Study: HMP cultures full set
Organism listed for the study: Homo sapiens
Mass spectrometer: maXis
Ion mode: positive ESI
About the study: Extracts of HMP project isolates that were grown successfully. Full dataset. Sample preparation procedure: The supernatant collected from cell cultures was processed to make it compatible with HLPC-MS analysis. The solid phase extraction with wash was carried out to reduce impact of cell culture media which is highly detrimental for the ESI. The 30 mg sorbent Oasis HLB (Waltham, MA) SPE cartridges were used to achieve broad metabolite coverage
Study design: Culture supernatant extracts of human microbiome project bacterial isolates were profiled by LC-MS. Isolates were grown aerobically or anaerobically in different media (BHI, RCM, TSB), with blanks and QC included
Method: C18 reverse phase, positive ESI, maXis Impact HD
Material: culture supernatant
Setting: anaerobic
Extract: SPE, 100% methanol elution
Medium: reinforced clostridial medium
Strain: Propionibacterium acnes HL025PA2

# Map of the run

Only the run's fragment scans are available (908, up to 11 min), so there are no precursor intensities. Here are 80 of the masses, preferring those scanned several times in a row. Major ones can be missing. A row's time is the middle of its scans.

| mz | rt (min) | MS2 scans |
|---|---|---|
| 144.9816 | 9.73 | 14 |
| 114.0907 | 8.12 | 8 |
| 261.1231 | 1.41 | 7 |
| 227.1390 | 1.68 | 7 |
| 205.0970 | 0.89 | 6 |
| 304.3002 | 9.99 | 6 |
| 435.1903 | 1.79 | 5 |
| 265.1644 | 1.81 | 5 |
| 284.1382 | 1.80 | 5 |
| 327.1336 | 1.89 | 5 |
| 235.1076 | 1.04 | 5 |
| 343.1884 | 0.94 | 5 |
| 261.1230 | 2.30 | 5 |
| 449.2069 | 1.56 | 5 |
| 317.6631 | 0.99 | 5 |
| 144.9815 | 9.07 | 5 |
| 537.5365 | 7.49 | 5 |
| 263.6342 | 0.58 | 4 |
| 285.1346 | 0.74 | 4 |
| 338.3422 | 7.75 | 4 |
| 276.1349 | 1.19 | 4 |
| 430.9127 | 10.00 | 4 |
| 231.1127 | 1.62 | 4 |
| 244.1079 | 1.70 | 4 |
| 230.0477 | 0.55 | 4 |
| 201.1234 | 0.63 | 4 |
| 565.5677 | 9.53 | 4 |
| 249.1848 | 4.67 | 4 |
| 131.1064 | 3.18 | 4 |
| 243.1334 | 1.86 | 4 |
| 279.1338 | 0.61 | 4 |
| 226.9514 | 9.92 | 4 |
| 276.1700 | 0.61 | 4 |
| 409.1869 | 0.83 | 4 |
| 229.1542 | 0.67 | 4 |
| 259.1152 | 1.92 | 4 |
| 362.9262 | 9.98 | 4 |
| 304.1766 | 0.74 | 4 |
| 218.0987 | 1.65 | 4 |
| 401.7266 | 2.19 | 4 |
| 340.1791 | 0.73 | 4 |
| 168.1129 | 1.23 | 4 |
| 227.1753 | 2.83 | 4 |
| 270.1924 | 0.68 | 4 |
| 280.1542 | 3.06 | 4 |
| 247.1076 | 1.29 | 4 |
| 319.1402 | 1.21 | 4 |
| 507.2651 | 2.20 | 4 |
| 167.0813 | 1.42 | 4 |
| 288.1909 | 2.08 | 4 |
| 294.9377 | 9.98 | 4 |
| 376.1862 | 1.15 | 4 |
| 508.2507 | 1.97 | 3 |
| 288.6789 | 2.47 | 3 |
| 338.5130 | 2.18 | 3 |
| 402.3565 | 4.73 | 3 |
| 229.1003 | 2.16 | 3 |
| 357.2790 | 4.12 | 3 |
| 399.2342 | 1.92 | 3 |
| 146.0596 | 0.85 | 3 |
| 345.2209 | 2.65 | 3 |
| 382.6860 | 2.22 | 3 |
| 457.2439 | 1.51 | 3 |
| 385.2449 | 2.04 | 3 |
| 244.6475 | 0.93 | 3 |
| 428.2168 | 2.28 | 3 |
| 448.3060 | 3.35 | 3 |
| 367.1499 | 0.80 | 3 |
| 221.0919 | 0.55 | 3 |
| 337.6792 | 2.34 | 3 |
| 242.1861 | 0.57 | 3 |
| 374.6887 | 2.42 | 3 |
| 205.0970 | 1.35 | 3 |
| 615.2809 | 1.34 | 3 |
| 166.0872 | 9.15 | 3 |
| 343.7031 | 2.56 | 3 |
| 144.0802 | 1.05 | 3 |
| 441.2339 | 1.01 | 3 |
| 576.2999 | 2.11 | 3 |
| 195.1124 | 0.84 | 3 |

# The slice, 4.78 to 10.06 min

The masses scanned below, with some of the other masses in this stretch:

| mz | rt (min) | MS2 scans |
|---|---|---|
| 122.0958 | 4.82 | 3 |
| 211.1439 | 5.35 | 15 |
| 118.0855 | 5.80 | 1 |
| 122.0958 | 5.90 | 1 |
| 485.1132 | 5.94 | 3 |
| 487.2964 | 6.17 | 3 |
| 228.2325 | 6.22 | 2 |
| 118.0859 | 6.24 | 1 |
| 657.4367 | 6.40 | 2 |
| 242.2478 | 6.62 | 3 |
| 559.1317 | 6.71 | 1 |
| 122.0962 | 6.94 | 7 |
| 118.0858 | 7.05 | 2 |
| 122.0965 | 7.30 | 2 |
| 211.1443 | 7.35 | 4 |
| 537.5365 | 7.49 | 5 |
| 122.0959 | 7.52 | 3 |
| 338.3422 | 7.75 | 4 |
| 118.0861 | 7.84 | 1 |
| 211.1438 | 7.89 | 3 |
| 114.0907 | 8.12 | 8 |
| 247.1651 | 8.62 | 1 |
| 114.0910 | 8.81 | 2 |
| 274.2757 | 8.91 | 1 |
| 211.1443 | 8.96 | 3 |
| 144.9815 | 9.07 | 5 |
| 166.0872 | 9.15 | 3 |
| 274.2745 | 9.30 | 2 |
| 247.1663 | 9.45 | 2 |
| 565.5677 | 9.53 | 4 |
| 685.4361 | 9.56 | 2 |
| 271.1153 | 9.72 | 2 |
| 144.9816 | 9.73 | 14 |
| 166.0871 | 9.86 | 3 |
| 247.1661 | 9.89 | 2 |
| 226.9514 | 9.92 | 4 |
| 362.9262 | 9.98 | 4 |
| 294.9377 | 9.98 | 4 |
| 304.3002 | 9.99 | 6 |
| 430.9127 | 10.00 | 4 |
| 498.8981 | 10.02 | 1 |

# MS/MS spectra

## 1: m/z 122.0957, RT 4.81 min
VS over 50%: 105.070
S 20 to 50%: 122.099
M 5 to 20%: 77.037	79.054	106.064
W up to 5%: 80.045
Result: The ion is C8H12N+. (p = 1.00).
Peaks: 79.054 C6H7+ loss of C2H5N; 105.070 C8H9+ loss of NH3; 106.064 C7H8N+ loss of CH4

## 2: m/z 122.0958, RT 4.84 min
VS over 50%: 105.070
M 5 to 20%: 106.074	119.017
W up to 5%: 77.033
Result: The ion is C8H12N+. (p = 1.00).
Peaks: 105.070 C8H9+ loss of NH3

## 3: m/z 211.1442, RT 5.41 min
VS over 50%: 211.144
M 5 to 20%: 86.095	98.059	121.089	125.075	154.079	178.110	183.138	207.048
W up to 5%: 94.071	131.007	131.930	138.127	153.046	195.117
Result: C11H19N2O2+; most likely C11H18N2O2 as [M+H]+. No structure assigned. (p = 0.91). Class: Carboxylic acids and derivatives.
Peaks: 86.095 C5H12N+; 98.059 C5H8NO+; 121.089 C8H11N+•; 138.127 C9H16N+ loss of C2H3NO2; 178.110 C10H14N2O+•; 211.144 C11H19N2O2+ precursor
Candidates for C11H18N2O2 [M+H]+, with the chance of each: Cyclo(proline-leucine), CC(C)CC1NC(=O)C2CCCN2C1=O (16%); something else (84%)

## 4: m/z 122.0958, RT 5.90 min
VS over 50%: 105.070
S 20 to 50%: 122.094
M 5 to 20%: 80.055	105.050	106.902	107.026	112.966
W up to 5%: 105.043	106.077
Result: The ion is C8H12N+. (p = 1.00). Class: Benzene and substituted derivatives.
Peaks: 105.070 C8H9+ loss of NH3

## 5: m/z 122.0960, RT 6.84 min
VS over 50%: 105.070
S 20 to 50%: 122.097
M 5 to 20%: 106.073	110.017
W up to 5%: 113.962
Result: The ion is C8H12N+. (p = 1.00).
Peaks: 105.070 C8H9+ loss of NH3; 122.097 C8H12N+ precursor

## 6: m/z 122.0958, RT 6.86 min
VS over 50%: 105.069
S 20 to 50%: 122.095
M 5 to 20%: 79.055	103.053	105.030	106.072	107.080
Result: The ion is C8H12N+. (p = 1.00).
Peaks: 79.055 C6H7+ loss of C2H5N; 105.069 C8H9+ loss of NH3; 122.095 C8H12N+ precursor

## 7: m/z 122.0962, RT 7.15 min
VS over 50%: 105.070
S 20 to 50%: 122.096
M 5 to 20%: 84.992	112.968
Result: The ion is C8H12N+. (p = 1.00).
Peaks: 105.070 C8H9+ loss of NH3; 122.096 C8H12N+ precursor

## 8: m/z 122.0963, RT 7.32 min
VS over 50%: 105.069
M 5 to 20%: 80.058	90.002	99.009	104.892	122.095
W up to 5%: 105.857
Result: The ion is C8H12N+. (p = 1.00).
Peaks: 105.069 C8H9+ loss of NH3; 122.095 C8H12N+ precursor

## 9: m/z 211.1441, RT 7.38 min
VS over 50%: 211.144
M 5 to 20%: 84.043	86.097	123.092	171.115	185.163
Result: C11H19N2O2+; most likely C11H18N2O2 as [M+H]+. No structure assigned. (p = 0.91).
Peaks: 84.043 C4H6NO+; 86.097 C5H12N+; 123.092 C7H11N2+ loss of C4H8O2; 211.144 C11H19N2O2+ precursor

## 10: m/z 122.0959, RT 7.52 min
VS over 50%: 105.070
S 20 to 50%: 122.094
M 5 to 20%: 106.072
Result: The ion is C8H12N+. (p = 1.00).
Peaks: 105.070 C8H9+ loss of NH3

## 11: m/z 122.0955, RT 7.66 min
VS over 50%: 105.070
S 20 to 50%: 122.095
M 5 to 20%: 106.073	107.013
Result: The ion is C8H12N+. (p = 0.99). Class: Benzene and substituted derivatives.
Peaks: 105.070 C8H9+ loss of NH3; 122.095 C8H12N+ precursor

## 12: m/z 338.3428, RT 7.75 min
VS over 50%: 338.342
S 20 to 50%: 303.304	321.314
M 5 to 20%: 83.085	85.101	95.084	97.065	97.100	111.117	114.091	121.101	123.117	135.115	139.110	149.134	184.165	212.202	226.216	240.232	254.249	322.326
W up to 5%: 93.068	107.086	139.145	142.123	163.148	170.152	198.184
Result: C22H44NO+; most likely C22H43NO as [M+H]+. No structure assigned. (p = 0.96).
Peaks: 83.085 C6H11+; 85.101 C6H13+; 95.084 C7H11+; 97.065 C6H9O+; 97.100 C7H13+; 107.086 C8H11+; 111.117 C8H15+; 114.091 C6H12NO+; 121.101 C9H13+; 123.117 C9H15+; 135.115 C10H15+; 142.123 C8H16NO+; 163.148 C12H19+; 170.152 C10H20NO+; 198.184 C12H24NO+; 212.202 C13H26NO+; 226.216 C14H28NO+; 240.232 C15H30NO+ loss of C7H14; 303.304 C22H39+ loss of H2O + NH3; 321.314 C22H41O+ loss of NH3; 338.342 C22H44NO+ precursor

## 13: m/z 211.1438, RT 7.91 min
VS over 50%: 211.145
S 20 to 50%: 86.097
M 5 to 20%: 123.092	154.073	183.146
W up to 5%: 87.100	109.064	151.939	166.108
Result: C11H19N2O2+; most likely C11H18N2O2 as [M+H]+. No structure assigned. (p = 0.96).
Peaks: 86.097 C5H12N+; 109.064 C7H9O+; 123.092 C7H11N2+ loss of C4H8O2; 154.073 C7H10N2O2+•; 211.145 C11H19N2O2+ precursor
Candidates for C11H18N2O2 [M+H]+, with the chance of each: Cyclo(proline-leucine), CC(C)CC1NC(=O)C2CCCN2C1=O (34%); something else (66%)

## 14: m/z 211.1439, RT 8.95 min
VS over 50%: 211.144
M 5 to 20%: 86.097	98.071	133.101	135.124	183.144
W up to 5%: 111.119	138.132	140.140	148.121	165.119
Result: C11H19N2O2+; most likely C11H18N2O2 as [M+H]+. No structure assigned. (p = 0.96). Class: Carboxylic acids and derivatives.
Peaks: 86.097 C5H12N+; 133.101 C10H13+ loss of CH6N2O2; 211.144 C11H19N2O2+ precursor
Candidates for C11H18N2O2 [M+H]+, with the chance of each: Cyclo(proline-leucine), CC(C)CC1NC(=O)C2CCCN2C1=O (34%); something else (66%)

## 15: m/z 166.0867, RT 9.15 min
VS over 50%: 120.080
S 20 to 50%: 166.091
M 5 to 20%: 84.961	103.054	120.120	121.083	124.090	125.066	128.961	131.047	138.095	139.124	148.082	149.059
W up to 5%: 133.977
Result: C9H12NO2+; most likely C9H11NO2 as [M+H]+. No structure assigned. (p = 0.95).
Peaks: 103.054 C8H7+ loss of CH5NO2; 120.080 C8H10N+ loss of CH2O2; 149.059 C9H9O2+ loss of NH3
Candidates, with the chance of each: Phenylalanine, NC(Cc1ccccc1)C(=O)O as [M+H]+ (22%); Cinnamic acid, O=C(O)C=Cc1ccccc1 as [M+NH4]+ (5%); something else (73%)

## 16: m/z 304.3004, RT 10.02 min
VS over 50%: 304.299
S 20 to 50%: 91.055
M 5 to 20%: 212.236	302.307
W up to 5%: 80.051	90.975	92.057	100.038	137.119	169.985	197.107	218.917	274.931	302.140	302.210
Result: The ion is C21H38N+. (p = 1.00).
Peaks: 91.055 C7H7+; 212.236 C14H30N+ loss of C7H8; 304.299 C21H38N+ precursor

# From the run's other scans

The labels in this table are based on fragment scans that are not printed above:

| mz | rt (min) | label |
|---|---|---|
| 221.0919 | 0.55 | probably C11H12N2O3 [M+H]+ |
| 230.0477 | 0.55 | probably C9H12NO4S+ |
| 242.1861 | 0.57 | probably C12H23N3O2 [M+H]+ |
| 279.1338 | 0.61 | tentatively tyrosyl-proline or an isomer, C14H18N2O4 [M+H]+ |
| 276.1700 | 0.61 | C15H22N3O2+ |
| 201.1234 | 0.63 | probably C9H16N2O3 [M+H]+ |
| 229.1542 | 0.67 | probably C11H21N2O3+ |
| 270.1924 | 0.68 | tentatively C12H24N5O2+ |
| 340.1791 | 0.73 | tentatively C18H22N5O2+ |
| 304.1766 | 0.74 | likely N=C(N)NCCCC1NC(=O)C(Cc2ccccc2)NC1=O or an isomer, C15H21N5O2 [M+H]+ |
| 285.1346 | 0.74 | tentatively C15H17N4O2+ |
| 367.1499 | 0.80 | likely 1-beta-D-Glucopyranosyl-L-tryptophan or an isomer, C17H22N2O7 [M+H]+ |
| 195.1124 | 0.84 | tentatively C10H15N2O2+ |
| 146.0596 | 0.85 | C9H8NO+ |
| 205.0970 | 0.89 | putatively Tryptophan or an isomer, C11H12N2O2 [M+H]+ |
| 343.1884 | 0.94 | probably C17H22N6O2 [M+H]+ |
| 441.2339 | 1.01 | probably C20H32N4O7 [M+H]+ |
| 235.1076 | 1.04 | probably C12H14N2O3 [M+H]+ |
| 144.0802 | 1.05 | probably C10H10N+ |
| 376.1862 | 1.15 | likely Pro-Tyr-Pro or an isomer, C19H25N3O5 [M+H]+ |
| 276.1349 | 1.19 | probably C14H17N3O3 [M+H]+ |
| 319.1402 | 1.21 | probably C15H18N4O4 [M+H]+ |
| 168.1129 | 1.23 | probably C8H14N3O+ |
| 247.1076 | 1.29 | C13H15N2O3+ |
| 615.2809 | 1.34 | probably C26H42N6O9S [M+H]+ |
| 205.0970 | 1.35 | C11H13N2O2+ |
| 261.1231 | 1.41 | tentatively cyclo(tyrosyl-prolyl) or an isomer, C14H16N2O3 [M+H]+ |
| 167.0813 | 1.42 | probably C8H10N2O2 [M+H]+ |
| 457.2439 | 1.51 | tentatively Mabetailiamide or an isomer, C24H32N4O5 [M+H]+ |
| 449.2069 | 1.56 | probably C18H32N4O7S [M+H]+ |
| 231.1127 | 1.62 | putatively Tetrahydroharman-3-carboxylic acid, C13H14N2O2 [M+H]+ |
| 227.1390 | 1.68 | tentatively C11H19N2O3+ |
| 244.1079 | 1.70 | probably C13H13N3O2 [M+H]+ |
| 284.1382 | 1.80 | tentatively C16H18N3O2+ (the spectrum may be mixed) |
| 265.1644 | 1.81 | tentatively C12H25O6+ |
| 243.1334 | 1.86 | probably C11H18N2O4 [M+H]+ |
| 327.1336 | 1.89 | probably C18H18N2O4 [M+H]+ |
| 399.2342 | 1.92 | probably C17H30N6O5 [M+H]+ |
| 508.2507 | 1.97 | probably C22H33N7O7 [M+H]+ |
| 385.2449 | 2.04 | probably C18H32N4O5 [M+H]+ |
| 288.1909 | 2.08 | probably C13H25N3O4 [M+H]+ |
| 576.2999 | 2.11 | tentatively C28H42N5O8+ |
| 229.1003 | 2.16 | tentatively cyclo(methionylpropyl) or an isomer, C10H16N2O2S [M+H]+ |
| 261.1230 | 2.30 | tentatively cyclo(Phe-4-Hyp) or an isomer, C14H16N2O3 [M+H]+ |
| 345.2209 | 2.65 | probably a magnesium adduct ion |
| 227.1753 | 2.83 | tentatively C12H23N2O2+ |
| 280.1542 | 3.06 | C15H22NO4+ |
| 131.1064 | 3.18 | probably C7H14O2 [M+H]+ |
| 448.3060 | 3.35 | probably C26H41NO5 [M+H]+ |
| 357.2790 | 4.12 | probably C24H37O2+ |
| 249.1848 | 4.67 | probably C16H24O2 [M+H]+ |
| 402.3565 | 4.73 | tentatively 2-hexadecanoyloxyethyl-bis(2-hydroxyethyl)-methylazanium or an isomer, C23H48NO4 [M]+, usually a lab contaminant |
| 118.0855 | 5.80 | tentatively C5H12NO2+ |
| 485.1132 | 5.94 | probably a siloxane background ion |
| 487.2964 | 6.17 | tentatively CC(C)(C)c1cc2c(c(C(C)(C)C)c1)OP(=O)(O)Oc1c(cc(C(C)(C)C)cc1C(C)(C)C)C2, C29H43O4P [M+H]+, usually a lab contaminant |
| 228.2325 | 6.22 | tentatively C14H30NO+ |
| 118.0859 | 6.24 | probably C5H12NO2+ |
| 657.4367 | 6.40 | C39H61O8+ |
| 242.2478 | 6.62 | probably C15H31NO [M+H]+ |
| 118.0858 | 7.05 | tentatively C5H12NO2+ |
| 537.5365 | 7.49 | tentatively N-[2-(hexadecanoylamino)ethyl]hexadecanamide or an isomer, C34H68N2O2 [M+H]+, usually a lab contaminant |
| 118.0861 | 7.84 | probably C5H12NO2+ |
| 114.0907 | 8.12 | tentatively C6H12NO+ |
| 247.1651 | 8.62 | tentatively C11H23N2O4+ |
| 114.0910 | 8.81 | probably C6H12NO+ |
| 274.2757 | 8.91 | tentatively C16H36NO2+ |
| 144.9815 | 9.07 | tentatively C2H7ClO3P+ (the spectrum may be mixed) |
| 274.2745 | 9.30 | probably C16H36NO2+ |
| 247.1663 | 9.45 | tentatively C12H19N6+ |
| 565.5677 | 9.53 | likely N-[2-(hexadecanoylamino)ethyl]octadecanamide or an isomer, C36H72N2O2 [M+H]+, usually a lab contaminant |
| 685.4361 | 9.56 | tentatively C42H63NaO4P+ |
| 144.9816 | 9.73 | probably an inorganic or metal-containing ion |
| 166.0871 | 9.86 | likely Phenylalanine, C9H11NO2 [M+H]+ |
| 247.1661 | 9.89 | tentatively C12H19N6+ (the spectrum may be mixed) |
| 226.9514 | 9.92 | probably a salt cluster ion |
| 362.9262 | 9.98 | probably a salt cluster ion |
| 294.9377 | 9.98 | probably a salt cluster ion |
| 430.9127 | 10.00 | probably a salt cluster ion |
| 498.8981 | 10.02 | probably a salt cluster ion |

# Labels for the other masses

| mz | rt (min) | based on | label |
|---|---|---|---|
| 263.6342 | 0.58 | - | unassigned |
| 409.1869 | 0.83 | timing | probably [2M+H]+ of the molecule that gives 205.0970 (putatively Tryptophan or an isomer) |
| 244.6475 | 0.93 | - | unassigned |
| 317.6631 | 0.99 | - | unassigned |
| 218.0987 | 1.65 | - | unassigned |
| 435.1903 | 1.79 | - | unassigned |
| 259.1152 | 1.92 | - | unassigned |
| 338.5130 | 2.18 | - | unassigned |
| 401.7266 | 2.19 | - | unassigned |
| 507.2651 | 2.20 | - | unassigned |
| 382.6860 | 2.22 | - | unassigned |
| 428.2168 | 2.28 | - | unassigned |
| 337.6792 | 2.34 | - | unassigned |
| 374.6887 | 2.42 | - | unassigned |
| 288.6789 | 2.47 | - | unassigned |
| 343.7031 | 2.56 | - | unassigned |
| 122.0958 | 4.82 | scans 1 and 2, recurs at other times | C8H12N+ (perhaps background, or a peak's tail) |
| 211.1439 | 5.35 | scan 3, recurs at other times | probably C11H18N2O2 [M+H]+ (perhaps background, or a peak's tail) |
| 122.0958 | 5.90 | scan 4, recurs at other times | C8H12N+ (perhaps background, or a peak's tail) |
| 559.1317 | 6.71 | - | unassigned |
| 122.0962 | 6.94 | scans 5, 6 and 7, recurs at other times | C8H12N+ (perhaps background, or a peak's tail) |
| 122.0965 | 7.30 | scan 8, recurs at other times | C8H12N+ (perhaps background, or a peak's tail) |
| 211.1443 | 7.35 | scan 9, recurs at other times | probably C11H18N2O2 [M+H]+ (perhaps background, or a peak's tail) |
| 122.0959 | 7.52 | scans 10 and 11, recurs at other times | C8H12N+ (perhaps background, or a peak's tail) |
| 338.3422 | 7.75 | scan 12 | probably C22H43NO [M+H]+ |
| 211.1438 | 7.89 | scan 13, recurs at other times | probably C11H18N2O2 [M+H]+ (perhaps background, or a peak's tail) |
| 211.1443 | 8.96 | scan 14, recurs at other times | probably C11H18N2O2 [M+H]+ (perhaps background, or a peak's tail) |
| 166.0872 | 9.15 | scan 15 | probably C9H11NO2 [M+H]+ |
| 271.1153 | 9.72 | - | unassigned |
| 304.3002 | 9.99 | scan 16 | C21H38N+ |

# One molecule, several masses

- At 0.89 min, 2 masses probably come from one molecule, putatively Tryptophan or an isomer (C11H12N2O2): 205.0970 [M+H]+ and 409.1869 [2M+H]+.